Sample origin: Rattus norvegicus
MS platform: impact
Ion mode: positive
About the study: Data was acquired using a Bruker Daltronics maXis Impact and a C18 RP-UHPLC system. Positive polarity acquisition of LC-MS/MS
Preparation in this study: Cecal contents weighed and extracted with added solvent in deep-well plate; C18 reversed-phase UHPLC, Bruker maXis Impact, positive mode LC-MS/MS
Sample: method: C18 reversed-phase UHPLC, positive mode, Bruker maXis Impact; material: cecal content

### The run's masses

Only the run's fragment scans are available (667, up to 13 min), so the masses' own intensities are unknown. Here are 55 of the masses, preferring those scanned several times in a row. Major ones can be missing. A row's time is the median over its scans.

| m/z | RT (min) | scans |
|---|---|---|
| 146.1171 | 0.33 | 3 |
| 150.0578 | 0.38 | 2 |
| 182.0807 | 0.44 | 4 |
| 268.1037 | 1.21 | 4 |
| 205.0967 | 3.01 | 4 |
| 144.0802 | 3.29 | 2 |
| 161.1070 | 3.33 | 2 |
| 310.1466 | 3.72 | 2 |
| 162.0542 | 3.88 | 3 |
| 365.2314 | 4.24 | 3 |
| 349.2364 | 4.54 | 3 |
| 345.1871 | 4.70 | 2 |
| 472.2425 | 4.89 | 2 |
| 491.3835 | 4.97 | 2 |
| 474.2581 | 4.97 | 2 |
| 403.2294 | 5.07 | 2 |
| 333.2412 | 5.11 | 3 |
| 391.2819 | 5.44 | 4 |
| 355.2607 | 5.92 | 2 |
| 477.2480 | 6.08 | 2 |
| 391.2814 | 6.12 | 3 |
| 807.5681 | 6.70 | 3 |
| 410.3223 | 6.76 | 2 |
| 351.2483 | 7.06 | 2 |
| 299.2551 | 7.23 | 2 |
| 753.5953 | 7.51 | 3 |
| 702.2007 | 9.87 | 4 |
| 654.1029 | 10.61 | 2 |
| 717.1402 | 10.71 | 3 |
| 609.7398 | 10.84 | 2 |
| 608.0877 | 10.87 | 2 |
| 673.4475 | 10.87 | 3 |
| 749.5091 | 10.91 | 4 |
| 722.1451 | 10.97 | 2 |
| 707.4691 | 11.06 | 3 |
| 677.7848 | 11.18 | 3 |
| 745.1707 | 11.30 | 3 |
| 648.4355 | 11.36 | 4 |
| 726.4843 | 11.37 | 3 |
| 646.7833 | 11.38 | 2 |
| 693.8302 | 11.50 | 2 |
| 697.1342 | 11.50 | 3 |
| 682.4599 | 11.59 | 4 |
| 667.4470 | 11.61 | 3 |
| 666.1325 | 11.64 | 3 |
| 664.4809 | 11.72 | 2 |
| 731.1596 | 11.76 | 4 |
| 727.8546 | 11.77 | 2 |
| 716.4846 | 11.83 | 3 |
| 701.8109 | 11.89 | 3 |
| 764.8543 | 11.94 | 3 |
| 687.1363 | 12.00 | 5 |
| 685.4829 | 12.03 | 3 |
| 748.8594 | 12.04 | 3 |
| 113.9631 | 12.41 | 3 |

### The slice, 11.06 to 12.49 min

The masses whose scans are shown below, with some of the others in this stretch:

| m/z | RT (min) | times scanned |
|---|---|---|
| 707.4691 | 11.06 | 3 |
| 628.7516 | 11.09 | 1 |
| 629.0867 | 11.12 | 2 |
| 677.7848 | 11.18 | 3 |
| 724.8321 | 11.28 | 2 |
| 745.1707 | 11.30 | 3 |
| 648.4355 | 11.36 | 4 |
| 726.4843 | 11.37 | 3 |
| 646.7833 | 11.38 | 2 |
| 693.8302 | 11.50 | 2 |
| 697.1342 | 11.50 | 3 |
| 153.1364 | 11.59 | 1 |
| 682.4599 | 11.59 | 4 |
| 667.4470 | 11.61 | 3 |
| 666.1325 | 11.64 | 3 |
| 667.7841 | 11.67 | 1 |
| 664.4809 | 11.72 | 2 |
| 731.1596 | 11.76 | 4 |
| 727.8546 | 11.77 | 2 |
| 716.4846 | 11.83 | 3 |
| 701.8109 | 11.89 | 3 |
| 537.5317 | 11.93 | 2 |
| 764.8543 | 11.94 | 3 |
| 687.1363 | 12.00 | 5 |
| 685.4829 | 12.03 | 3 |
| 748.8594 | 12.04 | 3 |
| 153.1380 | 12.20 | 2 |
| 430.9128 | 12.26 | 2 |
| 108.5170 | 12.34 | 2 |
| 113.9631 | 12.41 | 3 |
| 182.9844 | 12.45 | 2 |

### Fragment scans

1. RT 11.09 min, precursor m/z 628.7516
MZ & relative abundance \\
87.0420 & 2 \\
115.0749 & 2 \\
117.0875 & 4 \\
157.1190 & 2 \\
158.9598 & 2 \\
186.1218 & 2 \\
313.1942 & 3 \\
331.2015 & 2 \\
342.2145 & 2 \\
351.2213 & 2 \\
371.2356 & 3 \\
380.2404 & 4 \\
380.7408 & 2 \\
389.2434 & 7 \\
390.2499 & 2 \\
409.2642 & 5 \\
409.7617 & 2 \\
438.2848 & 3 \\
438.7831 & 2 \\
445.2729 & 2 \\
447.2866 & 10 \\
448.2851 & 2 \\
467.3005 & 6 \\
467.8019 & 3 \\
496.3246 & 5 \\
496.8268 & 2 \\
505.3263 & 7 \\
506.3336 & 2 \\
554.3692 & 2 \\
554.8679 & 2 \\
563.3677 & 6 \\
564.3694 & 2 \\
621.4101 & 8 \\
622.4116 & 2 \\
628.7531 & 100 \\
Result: Likely inorganic or metal-containing ion. A better scan would help confirm this. Confidence 0.58.

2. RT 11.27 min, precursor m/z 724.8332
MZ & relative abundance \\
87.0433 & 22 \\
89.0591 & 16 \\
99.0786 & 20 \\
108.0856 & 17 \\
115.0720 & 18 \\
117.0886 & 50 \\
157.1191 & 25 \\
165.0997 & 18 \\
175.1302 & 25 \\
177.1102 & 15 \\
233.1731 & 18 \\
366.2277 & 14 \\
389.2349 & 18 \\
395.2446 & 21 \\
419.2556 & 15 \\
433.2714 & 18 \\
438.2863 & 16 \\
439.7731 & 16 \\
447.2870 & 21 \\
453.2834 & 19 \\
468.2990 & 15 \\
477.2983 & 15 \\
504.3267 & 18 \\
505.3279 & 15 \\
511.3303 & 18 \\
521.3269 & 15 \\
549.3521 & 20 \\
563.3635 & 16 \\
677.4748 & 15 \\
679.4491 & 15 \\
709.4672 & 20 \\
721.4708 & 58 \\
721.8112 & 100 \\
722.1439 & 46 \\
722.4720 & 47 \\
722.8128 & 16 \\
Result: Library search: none. No confident formula. By mass alone: 89.0591 C4H9O2+, 87.0433 C4H7O2+. Possible markers: 89.0591 (polyethylene glycol unit).

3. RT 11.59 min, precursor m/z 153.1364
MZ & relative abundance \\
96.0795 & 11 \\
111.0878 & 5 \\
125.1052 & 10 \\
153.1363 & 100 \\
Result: Composition C9H17N2+; not identified further. Confidence 0.99. Class: Azepanes.
Peak assignments:
  153.1363 = C9H17N2+ precursor
  125.1052 = C7H13N2+
  96.0795 = C6H10N+

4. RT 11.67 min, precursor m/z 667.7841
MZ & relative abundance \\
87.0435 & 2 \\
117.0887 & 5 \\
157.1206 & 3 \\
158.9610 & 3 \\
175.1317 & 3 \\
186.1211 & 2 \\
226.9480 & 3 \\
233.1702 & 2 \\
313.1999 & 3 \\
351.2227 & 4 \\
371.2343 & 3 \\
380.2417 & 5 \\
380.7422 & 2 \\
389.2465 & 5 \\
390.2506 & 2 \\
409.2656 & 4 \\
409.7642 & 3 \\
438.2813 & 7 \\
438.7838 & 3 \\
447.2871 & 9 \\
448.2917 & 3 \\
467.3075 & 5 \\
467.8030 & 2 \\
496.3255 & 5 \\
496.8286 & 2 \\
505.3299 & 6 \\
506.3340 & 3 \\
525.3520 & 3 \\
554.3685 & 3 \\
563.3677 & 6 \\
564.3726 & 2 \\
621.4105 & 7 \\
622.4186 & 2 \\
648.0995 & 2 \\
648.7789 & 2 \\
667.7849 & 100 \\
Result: Likely inorganic or metal-containing ion. A better scan would help confirm this. Confidence 0.61.

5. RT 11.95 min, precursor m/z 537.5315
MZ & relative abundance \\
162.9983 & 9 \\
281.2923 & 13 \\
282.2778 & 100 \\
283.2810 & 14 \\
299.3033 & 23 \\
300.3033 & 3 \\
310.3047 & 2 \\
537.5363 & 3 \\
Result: Tentatively N-[2-(hexadecanoylamino)ethyl]hexadecanamide, CCCCCCCCCCCCCCCC(=O)NCCNC(=O)CCCCCCCCCCCCCCC or a related isomer (C34H68N2O2, [M+H]+). Confidence 0.68. Class: Fatty Acyls.
Peak assignments:
  537.5363 = C34H69N2O2+ precursor
  299.3033 = C18H39N2O+
  282.2778 = C18H36NO+
  281.2923 = C18H37N2+

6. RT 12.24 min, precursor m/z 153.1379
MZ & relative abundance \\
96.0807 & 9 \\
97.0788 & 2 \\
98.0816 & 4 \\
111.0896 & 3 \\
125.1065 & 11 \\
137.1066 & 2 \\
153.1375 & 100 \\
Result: Composition C9H17N2+; not identified further. Confidence 1.00. Class: Azepanes.
Peak assignments:
  153.1375 = C9H17N2+ precursor
  137.1066 = C8H13N2+
  125.1065 = C7H13N2+
  111.0896 = C6H11N2+
  96.0807 = C6H10N+

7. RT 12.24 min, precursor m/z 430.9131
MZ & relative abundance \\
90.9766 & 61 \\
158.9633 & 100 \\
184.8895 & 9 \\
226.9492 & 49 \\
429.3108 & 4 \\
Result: Likely salt cluster ion. Confidence 0.80.

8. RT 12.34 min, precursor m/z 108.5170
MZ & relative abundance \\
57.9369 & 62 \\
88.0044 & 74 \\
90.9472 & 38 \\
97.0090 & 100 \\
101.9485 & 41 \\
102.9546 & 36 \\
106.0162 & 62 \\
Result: Likely inorganic or metal-containing ion. A better scan would help confirm this. Confidence 0.76.

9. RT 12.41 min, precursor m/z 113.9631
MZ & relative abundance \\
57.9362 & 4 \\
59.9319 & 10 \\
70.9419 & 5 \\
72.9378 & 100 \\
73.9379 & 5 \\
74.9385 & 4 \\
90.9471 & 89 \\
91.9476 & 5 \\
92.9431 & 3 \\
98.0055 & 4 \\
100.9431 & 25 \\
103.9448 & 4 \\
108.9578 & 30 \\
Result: Likely inorganic or metal-containing ion. Confidence 0.80.

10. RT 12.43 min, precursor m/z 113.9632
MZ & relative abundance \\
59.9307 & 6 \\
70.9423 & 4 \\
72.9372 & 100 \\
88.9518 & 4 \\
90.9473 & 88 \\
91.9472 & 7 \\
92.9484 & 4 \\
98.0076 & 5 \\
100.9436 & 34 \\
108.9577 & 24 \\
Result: Likely inorganic or metal-containing ion. Confidence 0.80.

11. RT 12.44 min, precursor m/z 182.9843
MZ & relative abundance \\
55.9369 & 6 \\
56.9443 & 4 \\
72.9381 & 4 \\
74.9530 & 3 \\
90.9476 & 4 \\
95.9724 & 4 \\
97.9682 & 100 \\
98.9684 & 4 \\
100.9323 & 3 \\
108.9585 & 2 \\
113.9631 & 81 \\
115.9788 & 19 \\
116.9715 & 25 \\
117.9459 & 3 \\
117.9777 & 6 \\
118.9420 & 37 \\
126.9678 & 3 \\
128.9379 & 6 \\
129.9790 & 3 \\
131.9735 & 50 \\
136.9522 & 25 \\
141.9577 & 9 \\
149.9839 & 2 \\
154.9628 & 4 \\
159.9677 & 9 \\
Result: Likely inorganic or metal-containing ion. Confidence 0.80.

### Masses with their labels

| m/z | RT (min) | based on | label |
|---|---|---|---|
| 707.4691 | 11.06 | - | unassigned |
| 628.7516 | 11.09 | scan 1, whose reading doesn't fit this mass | unassigned |
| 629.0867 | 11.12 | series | likely a PEG-type polymer or detergent, in a series 44.026 Da apart in neutral mass |
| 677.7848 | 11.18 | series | likely a PEG-type polymer or detergent, in a series 44.026 Da apart in neutral mass |
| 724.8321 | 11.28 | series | likely a PEG-type polymer or detergent, in a series 44.026 Da apart in neutral mass |
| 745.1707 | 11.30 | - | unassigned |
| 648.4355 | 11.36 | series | likely a PEG-type polymer or detergent, in a series 44.026 Da apart in neutral mass |
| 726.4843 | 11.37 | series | likely a PEG-type polymer or detergent, in a series 44.026 Da apart in neutral mass |
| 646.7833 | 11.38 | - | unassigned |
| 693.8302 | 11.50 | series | likely a PEG-type polymer or detergent, in a series 44.026 Da apart in neutral mass |
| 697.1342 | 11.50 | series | likely a PEG-type polymer or detergent, in a series 44.026 Da apart in neutral mass |
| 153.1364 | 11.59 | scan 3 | C9H17N2+ |
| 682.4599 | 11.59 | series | likely a PEG-type polymer or detergent, in a series 44.026 Da apart in neutral mass |
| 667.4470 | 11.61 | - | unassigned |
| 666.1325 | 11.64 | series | likely a PEG-type polymer or detergent, in a series 44.026 Da apart in neutral mass |
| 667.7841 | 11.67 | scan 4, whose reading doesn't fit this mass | likely a PEG-type polymer or detergent, in a series 44.026 Da apart in neutral mass |
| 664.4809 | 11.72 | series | likely a PEG-type polymer or detergent, in a series 44.026 Da apart in neutral mass |
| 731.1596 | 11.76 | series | likely a PEG-type polymer or detergent, in a series 44.026 Da apart in neutral mass |
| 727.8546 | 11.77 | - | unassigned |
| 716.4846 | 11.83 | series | likely a PEG-type polymer or detergent, in a series 44.026 Da apart in neutral mass |
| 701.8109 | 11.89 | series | likely a PEG-type polymer or detergent, in a series 44.026 Da apart in neutral mass |
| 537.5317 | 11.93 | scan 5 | tentatively N-[2-(hexadecanoylamino)ethyl]hexadecanamide or an isomer, C34H68N2O2 [M+H]+, usually a lab contaminant |
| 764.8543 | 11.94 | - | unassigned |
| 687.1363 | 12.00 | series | likely a PEG-type polymer or detergent, in a series 44.026 Da apart in neutral mass |
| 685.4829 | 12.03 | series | likely a PEG-type polymer or detergent, in a series 44.026 Da apart in neutral mass |
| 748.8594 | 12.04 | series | likely a PEG-type polymer or detergent, in a series 44.026 Da apart in neutral mass |
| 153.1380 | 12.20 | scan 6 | C9H17N2+ |
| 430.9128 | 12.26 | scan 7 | probably a salt cluster ion |
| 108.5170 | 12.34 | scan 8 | probably an inorganic or metal-containing ion |
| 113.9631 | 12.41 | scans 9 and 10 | probably an inorganic or metal-containing ion |
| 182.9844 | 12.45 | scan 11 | probably an inorganic or metal-containing ion |